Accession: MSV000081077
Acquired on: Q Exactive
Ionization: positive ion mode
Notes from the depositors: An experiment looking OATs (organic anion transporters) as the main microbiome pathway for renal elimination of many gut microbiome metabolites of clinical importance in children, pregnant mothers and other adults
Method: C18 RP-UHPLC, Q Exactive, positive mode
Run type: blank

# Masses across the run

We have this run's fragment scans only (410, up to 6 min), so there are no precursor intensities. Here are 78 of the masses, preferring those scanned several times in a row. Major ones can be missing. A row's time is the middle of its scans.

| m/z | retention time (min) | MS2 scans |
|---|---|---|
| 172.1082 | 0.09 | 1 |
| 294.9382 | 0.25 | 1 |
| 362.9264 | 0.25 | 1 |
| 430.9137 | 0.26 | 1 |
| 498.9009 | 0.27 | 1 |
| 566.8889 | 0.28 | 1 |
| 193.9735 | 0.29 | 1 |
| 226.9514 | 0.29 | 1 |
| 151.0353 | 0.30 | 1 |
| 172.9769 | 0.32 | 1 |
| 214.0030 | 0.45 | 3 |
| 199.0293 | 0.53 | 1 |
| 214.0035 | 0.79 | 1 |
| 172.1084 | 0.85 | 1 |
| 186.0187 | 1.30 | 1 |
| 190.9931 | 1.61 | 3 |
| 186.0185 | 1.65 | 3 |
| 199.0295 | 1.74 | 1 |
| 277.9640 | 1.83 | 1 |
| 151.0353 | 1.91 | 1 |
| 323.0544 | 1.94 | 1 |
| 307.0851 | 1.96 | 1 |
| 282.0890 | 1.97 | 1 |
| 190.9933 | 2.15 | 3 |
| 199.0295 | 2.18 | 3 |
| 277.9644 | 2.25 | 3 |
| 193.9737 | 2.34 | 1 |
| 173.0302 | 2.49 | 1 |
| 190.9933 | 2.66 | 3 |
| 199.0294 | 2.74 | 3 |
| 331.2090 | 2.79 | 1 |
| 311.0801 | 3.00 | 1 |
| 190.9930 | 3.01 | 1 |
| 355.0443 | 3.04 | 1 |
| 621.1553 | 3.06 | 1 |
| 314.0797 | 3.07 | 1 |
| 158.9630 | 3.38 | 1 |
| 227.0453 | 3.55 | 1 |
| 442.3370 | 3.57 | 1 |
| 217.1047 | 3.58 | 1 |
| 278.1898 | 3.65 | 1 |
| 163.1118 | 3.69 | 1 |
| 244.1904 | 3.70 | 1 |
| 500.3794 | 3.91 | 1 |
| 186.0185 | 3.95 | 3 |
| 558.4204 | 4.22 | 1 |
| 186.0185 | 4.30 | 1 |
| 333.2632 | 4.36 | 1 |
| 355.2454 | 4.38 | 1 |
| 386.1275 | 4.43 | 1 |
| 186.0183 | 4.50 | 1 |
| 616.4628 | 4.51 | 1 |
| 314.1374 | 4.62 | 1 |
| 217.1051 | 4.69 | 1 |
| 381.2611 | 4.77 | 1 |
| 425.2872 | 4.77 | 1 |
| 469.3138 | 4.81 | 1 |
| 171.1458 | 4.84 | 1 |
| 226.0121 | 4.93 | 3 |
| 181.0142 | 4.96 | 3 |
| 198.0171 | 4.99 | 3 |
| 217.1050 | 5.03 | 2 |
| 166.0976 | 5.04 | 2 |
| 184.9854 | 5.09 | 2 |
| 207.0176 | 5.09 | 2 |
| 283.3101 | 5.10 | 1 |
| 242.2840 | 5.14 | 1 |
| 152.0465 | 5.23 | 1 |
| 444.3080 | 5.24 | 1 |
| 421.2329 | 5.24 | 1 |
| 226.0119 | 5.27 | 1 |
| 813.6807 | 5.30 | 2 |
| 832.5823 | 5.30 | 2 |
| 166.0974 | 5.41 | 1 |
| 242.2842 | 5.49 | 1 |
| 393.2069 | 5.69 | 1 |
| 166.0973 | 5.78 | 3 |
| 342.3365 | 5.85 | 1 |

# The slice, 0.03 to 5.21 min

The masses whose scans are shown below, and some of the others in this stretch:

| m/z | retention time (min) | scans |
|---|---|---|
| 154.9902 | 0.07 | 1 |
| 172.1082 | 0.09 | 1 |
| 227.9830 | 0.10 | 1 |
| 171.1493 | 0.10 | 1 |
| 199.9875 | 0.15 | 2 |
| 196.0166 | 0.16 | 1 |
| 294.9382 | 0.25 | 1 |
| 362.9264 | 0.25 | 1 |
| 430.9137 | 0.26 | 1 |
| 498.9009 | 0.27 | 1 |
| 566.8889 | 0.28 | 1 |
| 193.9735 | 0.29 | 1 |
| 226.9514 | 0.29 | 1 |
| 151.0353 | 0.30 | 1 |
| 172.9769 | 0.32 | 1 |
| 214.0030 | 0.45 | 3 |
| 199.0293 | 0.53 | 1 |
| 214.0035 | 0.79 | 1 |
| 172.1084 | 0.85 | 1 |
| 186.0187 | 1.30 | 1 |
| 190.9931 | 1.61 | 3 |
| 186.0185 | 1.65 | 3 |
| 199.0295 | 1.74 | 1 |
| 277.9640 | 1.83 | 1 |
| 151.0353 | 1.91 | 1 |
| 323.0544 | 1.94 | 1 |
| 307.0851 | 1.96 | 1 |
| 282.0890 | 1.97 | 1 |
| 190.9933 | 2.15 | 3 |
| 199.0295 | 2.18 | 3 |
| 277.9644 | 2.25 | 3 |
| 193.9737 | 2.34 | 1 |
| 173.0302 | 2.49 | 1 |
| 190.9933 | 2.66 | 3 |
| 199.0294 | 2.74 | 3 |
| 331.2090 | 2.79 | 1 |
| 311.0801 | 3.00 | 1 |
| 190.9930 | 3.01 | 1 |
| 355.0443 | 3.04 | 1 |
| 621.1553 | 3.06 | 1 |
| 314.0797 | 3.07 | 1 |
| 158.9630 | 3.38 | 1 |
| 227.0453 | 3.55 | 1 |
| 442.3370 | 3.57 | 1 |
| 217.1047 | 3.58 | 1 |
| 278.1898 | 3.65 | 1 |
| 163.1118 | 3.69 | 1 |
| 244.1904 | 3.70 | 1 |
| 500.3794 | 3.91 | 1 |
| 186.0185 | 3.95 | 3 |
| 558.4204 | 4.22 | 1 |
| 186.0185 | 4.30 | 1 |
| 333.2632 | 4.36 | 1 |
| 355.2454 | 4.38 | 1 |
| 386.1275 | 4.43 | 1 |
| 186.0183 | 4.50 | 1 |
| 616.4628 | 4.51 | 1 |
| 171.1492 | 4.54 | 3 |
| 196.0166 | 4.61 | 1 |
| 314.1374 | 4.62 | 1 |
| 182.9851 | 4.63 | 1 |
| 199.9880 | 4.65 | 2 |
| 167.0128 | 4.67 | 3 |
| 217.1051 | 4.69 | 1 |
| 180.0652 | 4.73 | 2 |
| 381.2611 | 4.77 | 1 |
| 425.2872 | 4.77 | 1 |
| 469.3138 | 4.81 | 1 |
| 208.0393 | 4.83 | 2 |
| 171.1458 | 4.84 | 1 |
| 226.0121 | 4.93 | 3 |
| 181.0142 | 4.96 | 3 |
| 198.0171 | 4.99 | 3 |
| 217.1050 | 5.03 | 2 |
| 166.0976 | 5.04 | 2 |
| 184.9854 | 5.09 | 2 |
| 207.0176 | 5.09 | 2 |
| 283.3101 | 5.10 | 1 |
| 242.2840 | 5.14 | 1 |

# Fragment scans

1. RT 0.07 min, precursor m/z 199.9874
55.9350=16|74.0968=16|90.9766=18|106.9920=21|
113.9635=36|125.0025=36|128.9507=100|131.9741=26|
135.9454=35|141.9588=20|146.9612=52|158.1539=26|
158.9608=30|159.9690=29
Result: Likely inorganic or metal-containing ion.

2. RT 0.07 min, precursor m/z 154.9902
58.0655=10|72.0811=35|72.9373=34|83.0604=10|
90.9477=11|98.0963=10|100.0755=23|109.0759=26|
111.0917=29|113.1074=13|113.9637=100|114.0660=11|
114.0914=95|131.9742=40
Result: Probably not a sample metabolite as such: iron adduct ion, FeC4H7N2O+. A better scan would help confirm this.

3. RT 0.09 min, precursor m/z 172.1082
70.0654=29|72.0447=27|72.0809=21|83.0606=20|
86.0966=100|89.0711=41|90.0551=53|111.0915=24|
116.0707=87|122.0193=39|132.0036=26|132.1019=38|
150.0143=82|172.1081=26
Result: Tentative composition C7H14N3O2+.
Annotated peaks: 70.0654 C4H8N+; 72.0447 C3H6NO+; 72.0809 C4H10N+; 83.0606 C4H7N2+ loss of C3H7NO2; 86.0966 C5H12N+ loss of C2H2N2O2; 89.0711 C3H9N2O+ loss of C4H5NO; 90.0551 C3H8NO2+ loss of C4H6N2; 111.0915 C6H11N2+ loss of CH3NO2; 116.0707 C5H10NO2+ loss of C2H4N2; 132.1019 C6H14NO2+ loss of CN2; 172.1081 C7H14N3O2+ (precursor)

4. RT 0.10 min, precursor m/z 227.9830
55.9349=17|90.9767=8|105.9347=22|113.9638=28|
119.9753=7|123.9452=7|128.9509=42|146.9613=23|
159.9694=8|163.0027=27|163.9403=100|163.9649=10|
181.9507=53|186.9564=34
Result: Likely inorganic or metal-containing ion.

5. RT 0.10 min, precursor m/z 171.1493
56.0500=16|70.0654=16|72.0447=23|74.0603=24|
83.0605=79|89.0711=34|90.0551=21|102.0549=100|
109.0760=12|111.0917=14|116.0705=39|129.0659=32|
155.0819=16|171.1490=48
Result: The ion is C9H19N2O+. A better scan would help confirm this.

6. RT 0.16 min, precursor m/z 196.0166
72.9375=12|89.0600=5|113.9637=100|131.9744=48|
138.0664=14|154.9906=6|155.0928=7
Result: Probably not a sample metabolite as such: iron adduct ion, FeC6H10N3O+.

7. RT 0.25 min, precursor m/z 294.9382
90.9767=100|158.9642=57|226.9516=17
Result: Likely salt cluster ion.

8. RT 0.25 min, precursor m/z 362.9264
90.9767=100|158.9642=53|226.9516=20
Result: Likely salt cluster ion.

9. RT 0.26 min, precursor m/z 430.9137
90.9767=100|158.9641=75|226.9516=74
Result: Likely salt cluster ion.

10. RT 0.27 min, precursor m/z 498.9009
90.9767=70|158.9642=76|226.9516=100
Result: Likely salt cluster ion.

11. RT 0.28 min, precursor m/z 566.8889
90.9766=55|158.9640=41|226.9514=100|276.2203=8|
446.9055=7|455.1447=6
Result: Likely salt cluster ion.

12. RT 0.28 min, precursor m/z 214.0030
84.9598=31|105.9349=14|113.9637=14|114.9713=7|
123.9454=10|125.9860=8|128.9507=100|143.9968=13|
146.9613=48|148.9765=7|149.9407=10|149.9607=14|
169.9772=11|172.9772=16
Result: Likely inorganic or metal-containing ion.

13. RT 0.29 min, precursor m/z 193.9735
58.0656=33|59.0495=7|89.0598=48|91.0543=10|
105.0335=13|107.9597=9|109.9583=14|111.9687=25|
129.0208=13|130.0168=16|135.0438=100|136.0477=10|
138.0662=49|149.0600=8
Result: No formula scored well. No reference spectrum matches.

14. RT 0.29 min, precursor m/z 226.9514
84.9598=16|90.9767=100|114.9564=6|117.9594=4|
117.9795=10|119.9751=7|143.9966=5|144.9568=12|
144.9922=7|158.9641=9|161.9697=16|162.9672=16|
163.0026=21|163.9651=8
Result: Likely salt cluster ion.

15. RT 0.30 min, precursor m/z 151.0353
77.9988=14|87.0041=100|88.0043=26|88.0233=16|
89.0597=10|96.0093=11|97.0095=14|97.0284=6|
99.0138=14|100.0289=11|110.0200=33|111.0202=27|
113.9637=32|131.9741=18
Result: Probably not a sample metabolite as such: magnesium adduct ion, MgC5H7N2O2+. A better scan would help confirm this.

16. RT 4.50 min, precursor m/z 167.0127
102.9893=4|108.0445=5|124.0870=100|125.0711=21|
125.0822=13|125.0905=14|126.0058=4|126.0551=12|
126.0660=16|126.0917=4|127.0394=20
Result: No formula scored well. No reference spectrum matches.

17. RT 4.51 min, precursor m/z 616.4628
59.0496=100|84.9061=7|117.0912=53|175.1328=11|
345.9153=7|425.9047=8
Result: Likely PPG (10), CC(O)COC(C)COC(C)COC(C)COC(C)COC(C)COC(C)COC(C)COC(C)COC(C)CO (C30H62O11, [M+NH4]+). Likely class: Organooxygen compounds.
Possible structures for C30H62O11 [M+NH4]+ (probability): PPG (10), CC(O)COC(C)COC(C)COC(C)COC(C)COC(C)COC(C)COC(C)COC(C)COC(C)CO: 80%; CC(O)COC(C)COC(C)COC(C)COC(C)COCC(C)OCC(C)OCC(C)OCC(C)OCC(C)O: 6%; something else: 14%
Annotated peaks: 59.0496 C3H7O+; 117.0912 C6H13O2+; 175.1328 C9H19O3+

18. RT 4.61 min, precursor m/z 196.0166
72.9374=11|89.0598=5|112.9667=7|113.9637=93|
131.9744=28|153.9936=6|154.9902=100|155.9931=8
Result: Likely inorganic or metal-containing ion.

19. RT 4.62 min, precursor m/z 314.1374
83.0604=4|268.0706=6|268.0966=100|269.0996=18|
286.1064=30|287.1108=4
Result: Likely Coumarin 314, CCOC(=O)c1cc2cc3c4c(c2oc1=O)CCCN4CCC3 (C18H19NO4, [M+H]+). Likely class: Coumarins and derivatives.
Possible structures for C18H19NO4 [M+H]+ (probability): Coumarin 314, CCOC(=O)c1cc2cc3c4c(c2oc1=O)CCCN4CCC3: 87%; something else: 13%
Annotated peaks: 268.0966 C16H14NO3+ loss of C2H6O; 286.1064 C16H16NO4+ loss of C2H4

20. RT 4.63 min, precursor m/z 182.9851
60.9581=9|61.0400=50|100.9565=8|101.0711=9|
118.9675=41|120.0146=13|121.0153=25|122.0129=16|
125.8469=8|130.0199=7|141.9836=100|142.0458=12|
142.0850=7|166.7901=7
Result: No formula scored well. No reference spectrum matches.

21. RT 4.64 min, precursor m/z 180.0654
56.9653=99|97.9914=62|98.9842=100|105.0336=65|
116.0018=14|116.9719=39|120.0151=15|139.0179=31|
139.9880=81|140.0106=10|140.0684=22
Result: The ion is C9H10NO3+. Some main peaks are unassigned, so the spectrum may be mixed.

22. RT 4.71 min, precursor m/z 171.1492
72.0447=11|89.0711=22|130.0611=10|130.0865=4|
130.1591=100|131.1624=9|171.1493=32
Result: Tentative composition C9H19N2O+. This spectrum alone may not be enough to confirm it. Some main peaks are unassigned, so the spectrum may be mixed.

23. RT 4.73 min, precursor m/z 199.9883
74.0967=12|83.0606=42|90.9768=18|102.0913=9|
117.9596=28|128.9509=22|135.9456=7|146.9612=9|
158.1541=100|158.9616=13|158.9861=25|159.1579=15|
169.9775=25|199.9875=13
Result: Likely inorganic or metal-containing ion. A better scan would help confirm this.

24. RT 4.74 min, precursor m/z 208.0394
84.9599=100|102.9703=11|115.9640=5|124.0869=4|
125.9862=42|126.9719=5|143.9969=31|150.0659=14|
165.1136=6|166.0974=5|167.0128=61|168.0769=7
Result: Probably not a sample metabolite as such: calcium adduct ion, CaC7H10N3O2+.

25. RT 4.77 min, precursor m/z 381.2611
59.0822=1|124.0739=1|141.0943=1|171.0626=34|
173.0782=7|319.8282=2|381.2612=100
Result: C20H38NaO5+; most likely C20H38O5 as [M+Na]+. No structure assigned. Another ion of the same compound would help confirm this.
Annotated peaks: 171.0626 C6H12NaO4+; 173.0782 C6H14NaO4+; 381.2612 C20H38NaO5+ (precursor)

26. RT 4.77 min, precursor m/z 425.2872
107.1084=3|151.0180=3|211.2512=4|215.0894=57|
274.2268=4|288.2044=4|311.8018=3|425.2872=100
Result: C22H42NaO6+; most likely C22H42O6 as [M+Na]+. No structure assigned. A better scan would help confirm this.
Annotated peaks: 215.0894 C8H16NaO5+; 425.2872 C22H42NaO6+ (precursor)

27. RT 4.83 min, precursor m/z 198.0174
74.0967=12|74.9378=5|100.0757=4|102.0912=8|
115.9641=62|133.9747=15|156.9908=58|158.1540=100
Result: No formula scored well. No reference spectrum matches.

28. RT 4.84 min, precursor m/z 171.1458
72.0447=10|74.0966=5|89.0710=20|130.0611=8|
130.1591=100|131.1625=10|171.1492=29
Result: No formula scored well. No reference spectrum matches.

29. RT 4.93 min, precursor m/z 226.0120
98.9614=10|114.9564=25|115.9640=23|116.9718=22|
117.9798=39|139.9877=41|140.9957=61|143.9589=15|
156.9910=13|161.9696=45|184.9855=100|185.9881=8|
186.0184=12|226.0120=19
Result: Likely inorganic or metal-containing ion.

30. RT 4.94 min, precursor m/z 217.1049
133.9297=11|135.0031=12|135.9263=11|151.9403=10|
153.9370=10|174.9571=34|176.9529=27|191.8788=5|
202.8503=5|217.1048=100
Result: Likely inorganic or metal-containing ion.

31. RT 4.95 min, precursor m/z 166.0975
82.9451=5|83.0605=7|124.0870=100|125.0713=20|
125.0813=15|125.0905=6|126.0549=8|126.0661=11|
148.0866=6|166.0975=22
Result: C8H12N3O+; most likely C8H11N3O as [M+H]+. No structure assigned.
Possible structures for C8H11N3O [M+H]+ (probability): N-(2,5-dimethylpyrimidin-4-yl)acetamide, CC(=O)Nc1nc(C)ncc1C (in silico): 9%; CC(=O)Nc1cnc(C)nc1C (in silico): 4%; CC(=O)Nc1nc(C)cnc1C (in silico): 4%; something else: 83%
Annotated peaks: 83.0605 C4H7N2+ loss of C4H5NO; 124.0870 C6H10N3+ loss of C2H2O; 125.0713 C6H9N2O+ loss of C2H3N; 126.0661 C5H8N3O+ loss of C3H4; 148.0866 C8H10N3+ loss of H2O; 166.0975 C8H12N3O+ (precursor)

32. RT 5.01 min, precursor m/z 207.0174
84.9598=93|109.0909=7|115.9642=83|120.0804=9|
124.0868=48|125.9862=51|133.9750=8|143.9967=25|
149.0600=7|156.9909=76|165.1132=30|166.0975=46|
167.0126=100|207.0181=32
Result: Likely inorganic or metal-containing ion. A better scan would help confirm this.

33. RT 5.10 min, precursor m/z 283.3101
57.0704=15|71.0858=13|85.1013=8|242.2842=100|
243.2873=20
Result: Ranked ion formulas (unconfirmed): C18H39N2+, score 0.65. If right, neutral C18H38N2, [M+H]+. Under C18H39N2+: assigned product ions: 242.2842 C16H36N+, 85.1013 C6H13+, 71.0858 C5H11+, 57.0704 C4H9+. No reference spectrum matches.

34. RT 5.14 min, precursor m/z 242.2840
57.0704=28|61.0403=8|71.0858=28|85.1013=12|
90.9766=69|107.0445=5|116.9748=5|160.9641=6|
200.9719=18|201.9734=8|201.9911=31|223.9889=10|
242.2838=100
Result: The ion is C16H36N+. A better scan would help confirm this.

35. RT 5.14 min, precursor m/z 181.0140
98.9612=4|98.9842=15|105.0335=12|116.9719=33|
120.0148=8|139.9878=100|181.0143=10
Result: Probably not a sample metabolite as such: nickel adduct ion, NiC6H9N3+.

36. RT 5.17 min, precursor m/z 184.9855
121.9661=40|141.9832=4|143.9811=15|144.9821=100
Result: Likely inorganic or metal-containing ion.

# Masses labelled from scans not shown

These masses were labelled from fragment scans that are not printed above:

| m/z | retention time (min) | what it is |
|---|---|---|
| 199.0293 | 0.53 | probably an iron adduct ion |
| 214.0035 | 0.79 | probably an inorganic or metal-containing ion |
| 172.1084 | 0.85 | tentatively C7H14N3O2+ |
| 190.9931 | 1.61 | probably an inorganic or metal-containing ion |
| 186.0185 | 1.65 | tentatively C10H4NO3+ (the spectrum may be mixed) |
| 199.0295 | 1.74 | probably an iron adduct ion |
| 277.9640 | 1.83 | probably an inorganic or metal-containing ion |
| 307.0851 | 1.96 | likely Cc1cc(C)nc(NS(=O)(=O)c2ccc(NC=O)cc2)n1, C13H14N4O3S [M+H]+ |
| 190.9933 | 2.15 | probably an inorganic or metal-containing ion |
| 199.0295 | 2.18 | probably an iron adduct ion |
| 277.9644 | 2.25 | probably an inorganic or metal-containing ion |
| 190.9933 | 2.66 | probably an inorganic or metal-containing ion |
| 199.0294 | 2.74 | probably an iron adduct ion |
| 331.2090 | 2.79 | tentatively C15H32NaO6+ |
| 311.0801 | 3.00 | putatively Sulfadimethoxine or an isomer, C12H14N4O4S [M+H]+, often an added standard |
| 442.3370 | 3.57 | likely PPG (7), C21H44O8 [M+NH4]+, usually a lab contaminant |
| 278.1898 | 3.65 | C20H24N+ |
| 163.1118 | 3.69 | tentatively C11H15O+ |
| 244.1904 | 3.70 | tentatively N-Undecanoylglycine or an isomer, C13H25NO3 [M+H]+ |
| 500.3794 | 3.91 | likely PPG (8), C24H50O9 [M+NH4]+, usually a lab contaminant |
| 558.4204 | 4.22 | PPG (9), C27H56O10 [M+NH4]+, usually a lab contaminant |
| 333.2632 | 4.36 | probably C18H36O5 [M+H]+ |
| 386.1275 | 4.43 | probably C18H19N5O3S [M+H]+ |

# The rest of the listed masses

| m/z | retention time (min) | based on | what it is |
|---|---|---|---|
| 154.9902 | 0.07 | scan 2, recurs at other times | probably an iron adduct ion (perhaps background, or a peak's tail) |
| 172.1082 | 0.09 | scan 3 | tentatively C7H14N3O2+ |
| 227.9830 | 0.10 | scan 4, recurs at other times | probably an inorganic or metal-containing ion (perhaps background, or a peak's tail) |
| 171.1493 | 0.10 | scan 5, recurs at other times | probably C9H19N2O+ (perhaps background, or a peak's tail) |
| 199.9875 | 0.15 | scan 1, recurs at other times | probably an inorganic or metal-containing ion (perhaps background, or a peak's tail) |
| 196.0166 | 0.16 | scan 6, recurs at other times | probably an iron adduct ion (perhaps background, or a peak's tail) |
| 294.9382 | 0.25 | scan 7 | probably a salt cluster ion |
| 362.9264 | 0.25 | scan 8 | probably a salt cluster ion |
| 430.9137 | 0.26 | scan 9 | probably a salt cluster ion |
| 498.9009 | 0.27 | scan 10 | probably a salt cluster ion |
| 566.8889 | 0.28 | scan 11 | probably a salt cluster ion |
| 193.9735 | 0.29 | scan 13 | unassigned |
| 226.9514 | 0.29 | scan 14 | probably a salt cluster ion |
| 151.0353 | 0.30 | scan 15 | probably a magnesium adduct ion |
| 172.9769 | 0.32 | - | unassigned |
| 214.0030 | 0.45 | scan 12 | probably an inorganic or metal-containing ion |
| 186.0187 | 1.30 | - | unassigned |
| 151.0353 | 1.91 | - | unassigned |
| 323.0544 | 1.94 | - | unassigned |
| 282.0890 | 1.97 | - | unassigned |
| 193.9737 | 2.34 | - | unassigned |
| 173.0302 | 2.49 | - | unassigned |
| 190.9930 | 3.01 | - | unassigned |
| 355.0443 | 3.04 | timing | probably [M+2Na-H]+ of the molecule that gives 311.0801 (putatively Sulfadimethoxine or an isomer), often an added standard |
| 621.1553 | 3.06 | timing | probably [2M+H]+ of the molecule that gives 311.0801 (putatively Sulfadimethoxine or an isomer), often an added standard |
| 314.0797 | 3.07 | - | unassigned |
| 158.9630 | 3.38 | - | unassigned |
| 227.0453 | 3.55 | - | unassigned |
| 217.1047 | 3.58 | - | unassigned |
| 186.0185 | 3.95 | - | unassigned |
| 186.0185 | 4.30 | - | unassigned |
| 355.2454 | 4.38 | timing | probably [M+Na]+ of the molecule that gives 333.2632 (C18H36O5) |
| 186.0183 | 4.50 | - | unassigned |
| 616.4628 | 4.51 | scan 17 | likely PPG (10), C30H62O11 [M+NH4]+, usually a lab contaminant |
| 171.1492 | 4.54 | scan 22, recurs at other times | tentatively C9H19N2O+ (the spectrum may be mixed) (perhaps background, or a peak's tail) |
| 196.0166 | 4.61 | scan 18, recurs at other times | probably an inorganic or metal-containing ion (perhaps background, or a peak's tail) |
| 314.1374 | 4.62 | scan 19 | likely Coumarin 314, C18H19NO4 [M+H]+, usually a lab contaminant |
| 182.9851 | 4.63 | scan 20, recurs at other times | unassigned (perhaps background, or a peak's tail) |
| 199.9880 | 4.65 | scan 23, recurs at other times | probably an inorganic or metal-containing ion (perhaps background, or a peak's tail) |
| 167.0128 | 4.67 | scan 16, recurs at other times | unassigned (perhaps background, or a peak's tail) |
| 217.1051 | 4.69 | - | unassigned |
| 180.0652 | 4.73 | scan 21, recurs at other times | probably C9H10NO3+ (the spectrum may be mixed) (perhaps background, or a peak's tail) |
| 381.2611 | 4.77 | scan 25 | probably C20H38O5 [M+Na]+ |
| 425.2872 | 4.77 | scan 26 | probably C22H42O6 [M+Na]+ |
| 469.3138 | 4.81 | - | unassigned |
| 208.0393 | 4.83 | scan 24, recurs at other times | probably a calcium adduct ion (perhaps background, or a peak's tail) |
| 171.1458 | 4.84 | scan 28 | unassigned |
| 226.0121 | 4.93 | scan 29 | probably an inorganic or metal-containing ion |
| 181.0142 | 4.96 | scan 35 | probably a nickel adduct ion |
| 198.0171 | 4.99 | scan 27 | unassigned |
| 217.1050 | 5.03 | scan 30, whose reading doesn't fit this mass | unassigned |
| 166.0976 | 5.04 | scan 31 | probably C8H11N3O [M+H]+ |
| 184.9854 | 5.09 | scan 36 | probably an inorganic or metal-containing ion |
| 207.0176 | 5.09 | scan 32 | probably an inorganic or metal-containing ion |
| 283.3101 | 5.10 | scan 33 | unassigned |
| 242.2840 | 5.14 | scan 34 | probably C16H36N+ |

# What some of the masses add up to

- At 3.00 min, 3 masses probably come from one molecule, putatively Sulfadimethoxine or an isomer (C12H14N4O4S), often an added standard: 311.0801 [M+H]+, 355.0443 [M+2Na-H]+ and 621.1553 [2M+H]+.
- At 4.36 min, 2 masses probably come from one molecule, C18H36O5: 333.2632 [M+H]+ and 355.2454 [M+Na]+.